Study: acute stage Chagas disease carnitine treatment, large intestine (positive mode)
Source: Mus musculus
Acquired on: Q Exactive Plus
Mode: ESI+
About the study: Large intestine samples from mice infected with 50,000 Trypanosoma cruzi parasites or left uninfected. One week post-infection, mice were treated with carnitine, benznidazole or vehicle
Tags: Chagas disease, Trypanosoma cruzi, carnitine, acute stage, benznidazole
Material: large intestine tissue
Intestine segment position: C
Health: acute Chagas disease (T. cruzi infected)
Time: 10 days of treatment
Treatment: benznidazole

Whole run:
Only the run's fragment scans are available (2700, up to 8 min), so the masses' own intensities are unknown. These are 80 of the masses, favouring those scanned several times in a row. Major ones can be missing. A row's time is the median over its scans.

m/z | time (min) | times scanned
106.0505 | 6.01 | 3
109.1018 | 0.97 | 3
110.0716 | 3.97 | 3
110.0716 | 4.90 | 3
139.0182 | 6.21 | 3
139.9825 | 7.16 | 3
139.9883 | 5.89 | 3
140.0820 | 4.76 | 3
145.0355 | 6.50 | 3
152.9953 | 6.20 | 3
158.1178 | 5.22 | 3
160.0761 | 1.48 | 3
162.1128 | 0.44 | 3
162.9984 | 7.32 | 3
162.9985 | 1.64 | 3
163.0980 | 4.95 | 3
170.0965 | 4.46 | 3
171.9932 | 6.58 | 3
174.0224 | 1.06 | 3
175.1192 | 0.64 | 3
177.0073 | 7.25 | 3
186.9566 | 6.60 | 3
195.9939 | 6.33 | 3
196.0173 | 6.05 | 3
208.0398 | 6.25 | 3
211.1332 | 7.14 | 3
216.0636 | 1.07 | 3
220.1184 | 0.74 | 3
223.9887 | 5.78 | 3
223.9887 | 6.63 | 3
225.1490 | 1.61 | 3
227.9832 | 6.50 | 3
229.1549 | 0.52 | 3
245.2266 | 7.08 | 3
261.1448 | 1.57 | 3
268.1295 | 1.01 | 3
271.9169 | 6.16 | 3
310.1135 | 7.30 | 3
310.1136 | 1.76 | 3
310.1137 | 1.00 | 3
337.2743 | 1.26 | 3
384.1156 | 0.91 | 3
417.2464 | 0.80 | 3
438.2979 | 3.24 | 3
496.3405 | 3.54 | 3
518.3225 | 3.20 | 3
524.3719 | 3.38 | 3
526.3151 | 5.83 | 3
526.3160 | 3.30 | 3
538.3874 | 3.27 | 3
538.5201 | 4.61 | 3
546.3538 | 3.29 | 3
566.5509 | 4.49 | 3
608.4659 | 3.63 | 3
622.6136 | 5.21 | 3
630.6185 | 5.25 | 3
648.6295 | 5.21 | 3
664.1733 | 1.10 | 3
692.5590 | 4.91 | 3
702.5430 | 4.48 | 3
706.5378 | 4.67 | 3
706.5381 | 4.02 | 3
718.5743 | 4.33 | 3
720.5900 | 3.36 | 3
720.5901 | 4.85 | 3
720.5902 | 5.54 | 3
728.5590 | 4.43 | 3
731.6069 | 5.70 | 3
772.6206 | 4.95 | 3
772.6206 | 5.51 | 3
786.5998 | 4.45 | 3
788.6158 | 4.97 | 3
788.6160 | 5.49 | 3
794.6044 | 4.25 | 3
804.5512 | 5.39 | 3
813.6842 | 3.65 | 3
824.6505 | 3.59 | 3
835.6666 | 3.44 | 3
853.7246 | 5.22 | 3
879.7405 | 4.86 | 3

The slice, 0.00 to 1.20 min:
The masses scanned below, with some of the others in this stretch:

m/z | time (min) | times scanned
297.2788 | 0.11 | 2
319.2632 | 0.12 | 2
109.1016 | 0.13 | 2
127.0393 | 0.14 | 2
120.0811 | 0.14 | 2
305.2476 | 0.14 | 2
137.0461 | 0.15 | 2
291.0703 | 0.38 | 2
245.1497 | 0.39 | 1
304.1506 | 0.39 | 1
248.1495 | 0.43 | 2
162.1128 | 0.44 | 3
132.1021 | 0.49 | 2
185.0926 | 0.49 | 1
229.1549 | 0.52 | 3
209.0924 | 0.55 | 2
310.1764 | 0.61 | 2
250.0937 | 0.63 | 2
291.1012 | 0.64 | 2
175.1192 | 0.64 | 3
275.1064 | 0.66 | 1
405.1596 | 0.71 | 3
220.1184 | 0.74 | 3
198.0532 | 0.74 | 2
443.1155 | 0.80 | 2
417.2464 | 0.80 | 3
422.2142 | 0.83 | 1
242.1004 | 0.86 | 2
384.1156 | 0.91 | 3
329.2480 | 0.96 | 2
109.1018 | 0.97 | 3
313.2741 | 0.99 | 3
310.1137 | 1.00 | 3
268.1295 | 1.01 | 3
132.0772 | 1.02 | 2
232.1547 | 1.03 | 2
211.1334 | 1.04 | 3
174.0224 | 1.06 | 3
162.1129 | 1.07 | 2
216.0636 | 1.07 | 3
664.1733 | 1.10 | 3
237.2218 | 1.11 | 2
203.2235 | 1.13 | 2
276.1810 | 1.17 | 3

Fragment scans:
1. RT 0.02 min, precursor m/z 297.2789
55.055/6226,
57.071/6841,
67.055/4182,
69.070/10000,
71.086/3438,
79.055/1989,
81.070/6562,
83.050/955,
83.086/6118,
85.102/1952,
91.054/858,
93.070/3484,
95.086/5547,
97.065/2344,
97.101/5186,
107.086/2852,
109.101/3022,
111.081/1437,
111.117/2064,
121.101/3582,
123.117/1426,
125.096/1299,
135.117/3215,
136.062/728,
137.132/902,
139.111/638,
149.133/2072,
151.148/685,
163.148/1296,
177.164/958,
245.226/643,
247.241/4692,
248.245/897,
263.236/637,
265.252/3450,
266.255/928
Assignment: A weak lead: FA 18:1 methyl ester, C19H36O2, [M+H]+. Estimated probability 0.65.
Assigned peaks: 265.252 C18H33O+; 245.226 C18H29+; 163.148 C12H19+; 151.148 C11H19+; 149.133 C11H17+; 139.111 C9H15O+; 137.132 C10H17+; 135.117 C10H15+; 125.096 C8H13O+; 123.117 C9H15+; 121.101 C9H13+; 111.117 C8H15+; 111.081 C7H11O+; 109.101 C8H13+; 107.086 C8H11+; 97.101 C7H13+; 97.065 C6H9O+; 95.086 C7H11+; 93.070 C7H9+; 91.054 C7H7+; 85.102 C6H13+; 83.086 C6H11+; 83.050 C5H7O+; 81.070 C6H9+; 79.055 C6H7+; 71.086 C5H11+; 69.070 C5H9+; 67.055 C5H7+; 57.071 C4H9+; 55.055 C4H7+

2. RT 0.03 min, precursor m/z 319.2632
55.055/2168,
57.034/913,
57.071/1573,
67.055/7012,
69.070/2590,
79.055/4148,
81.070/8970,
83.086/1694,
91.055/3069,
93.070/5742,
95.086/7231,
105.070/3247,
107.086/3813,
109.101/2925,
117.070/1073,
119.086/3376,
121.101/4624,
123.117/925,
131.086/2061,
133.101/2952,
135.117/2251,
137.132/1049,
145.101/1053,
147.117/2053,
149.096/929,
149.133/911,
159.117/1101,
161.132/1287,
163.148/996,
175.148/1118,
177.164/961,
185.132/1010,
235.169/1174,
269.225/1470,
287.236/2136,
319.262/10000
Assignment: A weak lead: FA 20:3;O methyl ester, C21H36O3, [M+H-H2O]+. Estimated probability 0.74.
Assigned peaks: 319.262 C21H35O2+ precursor; 177.164 C13H21+; 175.148 C13H19+; 163.148 C12H19+; 161.132 C12H17+; 159.117 C12H15+; 149.133 C11H17+; 149.096 C10H13O+; 147.117 C11H15+; 137.132 C10H17+; 135.117 C10H15+; 133.101 C10H13+; 131.086 C10H11+; 123.117 C9H15+; 121.101 C9H13+; 119.086 C9H11+; 117.070 C9H9+; 109.101 C8H13+; 107.086 C8H11+; 105.070 C8H9+; 95.086 C7H11+; 93.070 C7H9+; 91.055 C7H7+; 83.086 C6H11+; 81.070 C6H9+; 79.055 C6H7+; 69.070 C5H9+; 67.055 C5H7+; 57.071 C4H9+; 57.034 C3H5O+; 55.055 C4H7+

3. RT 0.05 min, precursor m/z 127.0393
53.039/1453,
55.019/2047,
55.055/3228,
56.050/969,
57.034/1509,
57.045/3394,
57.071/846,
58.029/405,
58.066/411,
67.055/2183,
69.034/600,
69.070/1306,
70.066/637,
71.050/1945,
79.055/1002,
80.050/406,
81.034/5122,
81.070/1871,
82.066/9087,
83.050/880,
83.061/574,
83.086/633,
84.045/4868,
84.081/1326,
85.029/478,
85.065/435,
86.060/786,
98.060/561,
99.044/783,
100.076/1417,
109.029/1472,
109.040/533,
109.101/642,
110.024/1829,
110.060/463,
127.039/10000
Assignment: Losses from the precursor: H2O to 109.029, CH2O2 to 81.034, C2H2O3 to 53.039. Low-mass fragments fit 109.029 C6H5O2+, 99.044 C5H7O2+, 85.029 C4H5O2+, 83.050 C5H7O+, 81.034 C5H5O+, 79.055 C6H7+, 71.050 C4H7O+, 69.034 C4H5O+, 67.055 C5H7+, 57.045 C2H5N2+, 57.034 C3H5O+, 55.055 C4H7+, 55.019 C3H3O+, 53.039 C4H5+. No formula scored well. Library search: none.

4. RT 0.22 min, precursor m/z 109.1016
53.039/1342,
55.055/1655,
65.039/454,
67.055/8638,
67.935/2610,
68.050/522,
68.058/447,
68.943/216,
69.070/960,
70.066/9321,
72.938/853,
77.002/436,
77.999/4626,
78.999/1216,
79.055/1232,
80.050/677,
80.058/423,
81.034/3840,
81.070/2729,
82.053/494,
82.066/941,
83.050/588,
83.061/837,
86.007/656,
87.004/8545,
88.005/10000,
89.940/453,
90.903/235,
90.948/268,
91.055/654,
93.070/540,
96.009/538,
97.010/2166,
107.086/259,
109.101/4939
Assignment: Losses from the precursor: C2H4 to 81.070, C3H6 to 67.055, C4H8 to 53.039. Low-mass fragments fit 93.070 C7H9+, 81.070 C6H9+, 79.055 C6H7+, 69.070 C5H9+, 67.055 C5H7+, 55.055 C4H7+, 53.039 C4H5+. No formula scored well. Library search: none.

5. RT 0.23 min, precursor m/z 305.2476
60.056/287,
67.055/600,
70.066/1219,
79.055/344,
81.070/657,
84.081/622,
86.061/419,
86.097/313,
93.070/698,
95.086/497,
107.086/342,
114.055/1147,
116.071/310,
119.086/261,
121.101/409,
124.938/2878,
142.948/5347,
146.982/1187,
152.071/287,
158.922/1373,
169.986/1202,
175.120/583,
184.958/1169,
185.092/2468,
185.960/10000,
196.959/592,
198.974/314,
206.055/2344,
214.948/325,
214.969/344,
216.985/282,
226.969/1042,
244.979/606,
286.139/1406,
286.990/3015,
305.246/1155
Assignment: Low-mass fragments fit 93.070 C7H9+, 84.081 C5H10N+, 81.070 C6H9+, 70.066 C4H8N+, 67.055 C5H7+. No formula scored well. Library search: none.

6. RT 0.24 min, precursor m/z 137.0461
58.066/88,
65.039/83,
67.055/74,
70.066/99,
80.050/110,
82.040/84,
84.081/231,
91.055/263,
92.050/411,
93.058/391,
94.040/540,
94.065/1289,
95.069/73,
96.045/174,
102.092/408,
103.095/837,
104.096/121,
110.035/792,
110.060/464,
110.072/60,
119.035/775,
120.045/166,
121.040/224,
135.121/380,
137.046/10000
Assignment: Ion C5H5N4O+, likely [M+H]+ of C5H4N4O; structure open.

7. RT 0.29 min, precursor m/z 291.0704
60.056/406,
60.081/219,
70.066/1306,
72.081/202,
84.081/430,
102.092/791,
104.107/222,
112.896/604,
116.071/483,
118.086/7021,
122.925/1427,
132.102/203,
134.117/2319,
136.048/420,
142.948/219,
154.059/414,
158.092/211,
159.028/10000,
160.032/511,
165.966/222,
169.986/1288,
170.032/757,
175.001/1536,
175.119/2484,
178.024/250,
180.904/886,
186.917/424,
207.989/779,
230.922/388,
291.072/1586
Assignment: The ion is C10H12N4NaO5+. This scan alone may not settle the call.

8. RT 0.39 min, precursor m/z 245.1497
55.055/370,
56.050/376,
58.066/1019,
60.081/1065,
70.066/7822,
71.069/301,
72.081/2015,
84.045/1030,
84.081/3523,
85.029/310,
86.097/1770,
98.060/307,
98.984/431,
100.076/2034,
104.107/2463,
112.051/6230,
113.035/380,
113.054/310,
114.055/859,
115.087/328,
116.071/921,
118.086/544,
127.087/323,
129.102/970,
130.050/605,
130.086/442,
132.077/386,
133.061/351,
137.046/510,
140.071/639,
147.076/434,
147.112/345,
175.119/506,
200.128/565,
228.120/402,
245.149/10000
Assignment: The ion is C11H21N2O4+. Estimated probability 0.99. Likely class: Carboxylic acids and derivatives.
Assigned peaks: 245.149 C11H21N2O4+ precursor; 200.128 C10H18NO3+; 147.112 C6H15N2O2+; 147.076 C5H11N2O3+; 140.071 C7H10NO2+; 133.061 C4H9N2O3+; 130.086 C6H12NO2+; 130.050 C5H8NO3+; 129.102 C6H13N2O+; 127.087 C6H11N2O+; 118.086 C5H12NO2+; 116.071 C5H10NO2+; 115.087 C5H11N2O+; 113.035 C4H5N2O2+; 104.107 C5H14NO+; 100.076 C5H10NO+; 86.097 C5H12N+; 84.081 C5H10N+; 84.045 C4H6NO+; 72.081 C4H10N+; 70.066 C4H8N+; 60.081 C3H10N+; 58.066 C3H8N+; 56.050 C3H6N+; 55.055 C4H7+

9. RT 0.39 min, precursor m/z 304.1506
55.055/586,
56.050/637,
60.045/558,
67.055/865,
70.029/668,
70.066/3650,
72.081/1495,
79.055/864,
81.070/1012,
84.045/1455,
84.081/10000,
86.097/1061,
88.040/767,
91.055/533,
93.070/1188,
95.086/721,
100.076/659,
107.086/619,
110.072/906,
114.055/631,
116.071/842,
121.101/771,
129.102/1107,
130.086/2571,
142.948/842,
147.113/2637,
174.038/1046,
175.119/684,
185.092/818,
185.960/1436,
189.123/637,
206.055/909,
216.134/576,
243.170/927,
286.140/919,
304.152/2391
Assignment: Best ion formula, uncertain: C12H22N3O6+. Estimated probability 0.54.
Assigned peaks: 304.152 C12H22N3O6+ precursor; 286.140 C12H20N3O5+; 216.134 C9H18N3O3+; 147.113 C6H15N2O2+; 130.086 C6H12NO2+; 129.102 C6H13N2O+; 121.101 C9H13+; 116.071 C5H10NO2+; 114.055 C5H8NO2+; 110.072 C5H8N3+; 107.086 C8H11+; 100.076 C5H10NO+; 95.086 C7H11+; 93.070 C7H9+; 91.055 C7H7+; 88.040 C3H6NO2+; 86.097 C5H12N+; 84.081 C5H10N+; 84.045 C4H6NO+; 81.070 C6H9+; 79.055 C6H7+; 72.081 C4H10N+; 70.066 C4H8N+; 70.029 C3H4NO+; 67.055 C5H7+; 60.045 C2H6NO+; 56.050 C3H6N+; 55.055 C4H7+

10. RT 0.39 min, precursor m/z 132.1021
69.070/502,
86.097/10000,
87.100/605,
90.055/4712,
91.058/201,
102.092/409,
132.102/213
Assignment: [M+H]+ of C6H13NO2; a weak lead is Leucine, CC(C)CC(N)C(=O)O or something close to it. Estimated probability 0.64.
Assigned peaks: 132.102 C6H14NO2+ precursor; 102.092 C5H12NO+; 90.055 C3H8NO2+; 86.097 C5H12N+; 69.070 C5H9+

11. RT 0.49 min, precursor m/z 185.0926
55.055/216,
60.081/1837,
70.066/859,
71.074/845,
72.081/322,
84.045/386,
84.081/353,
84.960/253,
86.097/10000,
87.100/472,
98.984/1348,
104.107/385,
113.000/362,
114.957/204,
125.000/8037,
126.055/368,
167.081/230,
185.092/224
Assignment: Best ion formula, uncertain: C8H13N2O3+. Estimated probability 0.84.
Assigned peaks: 185.092 C8H13N2O3+ precursor; 86.097 C5H12N+; 70.066 C4H8N+; 60.081 C3H10N+

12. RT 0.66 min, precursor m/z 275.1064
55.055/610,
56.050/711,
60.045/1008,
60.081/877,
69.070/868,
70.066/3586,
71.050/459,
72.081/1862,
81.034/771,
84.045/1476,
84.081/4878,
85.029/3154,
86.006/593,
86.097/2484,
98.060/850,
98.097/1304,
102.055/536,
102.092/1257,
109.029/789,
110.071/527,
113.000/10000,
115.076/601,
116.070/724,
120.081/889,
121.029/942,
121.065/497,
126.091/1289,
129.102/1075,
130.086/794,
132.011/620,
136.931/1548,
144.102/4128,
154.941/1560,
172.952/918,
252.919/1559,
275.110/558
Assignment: Low-mass fragments fit 130.086 C6H12NO2+, 120.081 C8H10N+, 116.070 C5H10NO2+, 115.076 C6H11O2+, 110.071 C5H8N3+, 109.029 C6H5O2+, 102.092 C5H12NO+, 102.055 C4H8NO2+, 98.097 C6H12N+, 98.060 C5H8NO+, 86.097 C5H12N+, 85.029 C4H5O2+, 84.081 C5H10N+, 84.045 C4H6NO+, 81.034 C5H5O+, 72.081 C4H10N+, 70.066 C4H8N+, 69.070 C5H9+, 60.081 C3H10N+, 60.045 C2H6NO+, 56.050 C3H6N+, 55.055 C4H7+. Often a marker: 86.097 (leucine or isoleucine immonium), 85.029 (the acylcarnitine marker), 84.081 (lysine or pipecolate immonium); isomers are possible. No formula scored well. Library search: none.

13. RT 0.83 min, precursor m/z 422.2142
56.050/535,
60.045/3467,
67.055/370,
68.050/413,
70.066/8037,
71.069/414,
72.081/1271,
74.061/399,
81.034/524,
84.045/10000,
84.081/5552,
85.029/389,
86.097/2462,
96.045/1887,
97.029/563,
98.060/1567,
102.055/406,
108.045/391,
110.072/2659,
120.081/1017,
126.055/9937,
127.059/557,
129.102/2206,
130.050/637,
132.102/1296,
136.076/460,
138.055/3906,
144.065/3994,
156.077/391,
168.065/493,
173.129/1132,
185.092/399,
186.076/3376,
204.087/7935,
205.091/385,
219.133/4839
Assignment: Ion C17H32N3O9+, likely [M+H]+ of C17H31N3O9; structure open. Estimated probability 0.99.
Ranked candidates for C17H31N3O9 [M+H]+: CC(=O)NC1C(OCC(N)C(=O)NC(CC(C)C)C(=O)O)OC(CO)C(O)C1O (in silico): 0.07; CCC(C)C(NC(=O)C(N)COC1OC(CO)C(O)C(O)C1NC(C)=O)C(=O)O (in silico): 0.07; not listed: 0.86
Assigned peaks: 204.087 C8H14NO5+; 186.076 C8H12NO4+; 173.129 C8H17N2O2+; 168.065 C8H10NO3+; 144.065 C6H10NO3+; 138.055 C7H8NO2+; 136.076 C8H10NO+; 132.102 C6H14NO2+; 130.050 C5H8NO3+; 129.102 C6H13N2O+; 126.055 C6H8NO2+; 120.081 C8H10N+; 110.072 C5H8N3+; 102.055 C4H8NO2+; 98.060 C5H8NO+; 97.029 C5H5O2+; 96.045 C5H6NO+; 86.097 C5H12N+; 84.081 C5H10N+; 84.045 C4H6NO+; 81.034 C5H5O+; 72.081 C4H10N+; 70.066 C4H8N+; 68.050 C4H6N+; 60.045 C2H6NO+; 56.050 C3H6N+

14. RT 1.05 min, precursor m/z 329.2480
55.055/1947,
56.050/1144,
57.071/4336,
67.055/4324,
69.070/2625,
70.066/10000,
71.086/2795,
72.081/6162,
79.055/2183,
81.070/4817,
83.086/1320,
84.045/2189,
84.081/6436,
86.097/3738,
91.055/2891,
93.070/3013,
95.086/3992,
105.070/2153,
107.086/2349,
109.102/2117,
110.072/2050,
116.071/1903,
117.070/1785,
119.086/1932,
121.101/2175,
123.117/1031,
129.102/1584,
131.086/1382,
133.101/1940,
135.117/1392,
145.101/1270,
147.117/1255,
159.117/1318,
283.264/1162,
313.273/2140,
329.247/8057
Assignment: Low-mass fragments fit 159.117 C12H15+, 147.117 C11H15+, 145.101 C11H13+, 135.117 C10H15+, 133.101 C10H13+, 131.086 C10H11+, 123.117 C9H15+, 121.101 C9H13+, 119.086 C9H11+, 117.070 C9H9+, 116.071 C5H10NO2+, 110.072 C5H8N3+, 109.102 C8H13+, 107.086 C8H11+, 105.070 C8H9+, 95.086 C7H11+, 93.070 C7H9+, 91.055 C7H7+, 86.097 C5H12N+, 84.081 C5H10N+, 84.045 C4H6NO+, 83.086 C6H11+, 81.070 C6H9+, 79.055 C6H7+, 72.081 C4H10N+, 71.086 C5H11+, 70.066 C4H8N+, 69.070 C5H9+, 67.055 C5H7+, 57.071 C4H9+, 56.050 C3H6N+, 55.055 C4H7+. Often a marker: 110.072 (histidine immonium), 91.055 (benzyl or tropylium), 86.097 (leucine or isoleucine immonium); isomers are possible. No formula scored well. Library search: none.

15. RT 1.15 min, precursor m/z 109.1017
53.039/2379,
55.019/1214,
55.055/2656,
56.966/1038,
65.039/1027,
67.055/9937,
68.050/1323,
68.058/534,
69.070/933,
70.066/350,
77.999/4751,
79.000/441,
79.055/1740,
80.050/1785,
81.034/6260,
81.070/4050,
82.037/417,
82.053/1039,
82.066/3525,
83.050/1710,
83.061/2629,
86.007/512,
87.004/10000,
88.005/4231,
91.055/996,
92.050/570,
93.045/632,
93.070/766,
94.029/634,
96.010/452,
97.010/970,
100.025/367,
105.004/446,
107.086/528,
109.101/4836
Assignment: The ion is C8H13+. This scan alone may not settle the call. Some main peaks are unassigned, so the spectrum may be mixed.

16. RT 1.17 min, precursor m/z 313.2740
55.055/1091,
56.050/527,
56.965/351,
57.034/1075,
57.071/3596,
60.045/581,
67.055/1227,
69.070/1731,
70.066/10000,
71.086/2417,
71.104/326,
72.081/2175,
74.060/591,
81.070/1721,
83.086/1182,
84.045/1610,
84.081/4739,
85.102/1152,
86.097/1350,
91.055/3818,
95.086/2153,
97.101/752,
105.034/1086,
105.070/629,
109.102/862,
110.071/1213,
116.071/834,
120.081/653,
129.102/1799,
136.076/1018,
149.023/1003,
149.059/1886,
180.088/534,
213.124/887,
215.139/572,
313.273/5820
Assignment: Low-mass fragments fit 110.071 C5H8N3+, 109.102 C8H13+, 105.070 C8H9+, 97.101 C7H13+, 95.086 C7H11+, 91.055 C7H7+, 86.097 C5H12N+, 85.102 C6H13+, 84.081 C5H10N+, 84.045 C4H6NO+, 83.086 C6H11+, 81.070 C6H9+, 74.060 C3H8NO+, 72.081 C4H10N+, 71.086 C5H11+, 70.066 C4H8N+, 69.070 C5H9+, 67.055 C5H7+, 60.045 C2H6NO+, 57.071 C4H9+, 57.034 C3H5O+, 56.050 C3H6N+, 55.055 C4H7+. Often a marker: 91.055 (benzyl or tropylium), 84.081 (lysine or pipecolate immonium), 84.045 (glutamate or glutamine fragment); isomers are possible. No formula scored well. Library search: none.

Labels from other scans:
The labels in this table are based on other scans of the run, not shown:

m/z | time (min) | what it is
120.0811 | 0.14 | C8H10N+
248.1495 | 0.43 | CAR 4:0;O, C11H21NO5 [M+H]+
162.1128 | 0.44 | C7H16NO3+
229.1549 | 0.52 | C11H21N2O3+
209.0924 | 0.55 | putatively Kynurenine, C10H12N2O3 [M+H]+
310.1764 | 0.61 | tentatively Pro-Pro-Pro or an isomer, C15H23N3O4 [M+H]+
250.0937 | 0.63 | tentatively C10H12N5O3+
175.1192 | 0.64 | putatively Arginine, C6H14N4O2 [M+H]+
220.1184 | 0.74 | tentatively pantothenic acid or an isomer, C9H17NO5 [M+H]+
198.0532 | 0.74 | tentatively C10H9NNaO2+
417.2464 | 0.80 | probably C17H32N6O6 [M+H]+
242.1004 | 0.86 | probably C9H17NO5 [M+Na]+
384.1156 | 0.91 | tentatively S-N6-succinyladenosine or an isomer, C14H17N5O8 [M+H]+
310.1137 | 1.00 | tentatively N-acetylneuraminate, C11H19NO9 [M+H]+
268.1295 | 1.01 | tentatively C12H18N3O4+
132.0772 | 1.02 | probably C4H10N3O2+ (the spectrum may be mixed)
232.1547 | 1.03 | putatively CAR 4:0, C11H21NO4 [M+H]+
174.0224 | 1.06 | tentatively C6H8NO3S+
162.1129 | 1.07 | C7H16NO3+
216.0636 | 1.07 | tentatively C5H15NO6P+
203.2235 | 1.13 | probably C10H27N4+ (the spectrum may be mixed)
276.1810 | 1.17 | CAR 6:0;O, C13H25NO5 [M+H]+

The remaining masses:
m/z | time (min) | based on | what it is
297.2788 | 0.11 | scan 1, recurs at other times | tentatively FA 18:1 methyl ester, C19H36O2 [M+H]+ (perhaps background, or a peak's tail)
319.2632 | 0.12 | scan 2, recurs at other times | tentatively FA 20:3;O methyl ester, C21H36O3 [M+H-H2O]+ (perhaps background, or a peak's tail)
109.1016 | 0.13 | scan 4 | unassigned
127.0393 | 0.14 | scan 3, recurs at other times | unassigned (perhaps background, or a peak's tail)
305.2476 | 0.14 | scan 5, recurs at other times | unassigned (perhaps background, or a peak's tail)
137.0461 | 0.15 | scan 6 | probably C5H4N4O [M+H]+
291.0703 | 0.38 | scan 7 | probably C10H12N4NaO5+
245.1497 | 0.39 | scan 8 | C11H21N2O4+
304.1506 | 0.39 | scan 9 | tentatively C12H22N3O6+
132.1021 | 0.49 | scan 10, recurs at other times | tentatively Leucine or an isomer, C6H13NO2 [M+H]+ (perhaps background, or a peak's tail)
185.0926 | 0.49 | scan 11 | tentatively C8H13N2O3+
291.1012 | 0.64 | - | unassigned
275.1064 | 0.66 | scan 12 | unassigned
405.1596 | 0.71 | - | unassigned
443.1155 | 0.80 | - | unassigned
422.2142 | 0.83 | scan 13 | probably C17H31N3O9 [M+H]+
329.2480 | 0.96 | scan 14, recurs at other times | unassigned (perhaps background, or a peak's tail)
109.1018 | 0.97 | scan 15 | probably C8H13+ (the spectrum may be mixed)
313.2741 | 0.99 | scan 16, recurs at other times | unassigned (perhaps background, or a peak's tail)
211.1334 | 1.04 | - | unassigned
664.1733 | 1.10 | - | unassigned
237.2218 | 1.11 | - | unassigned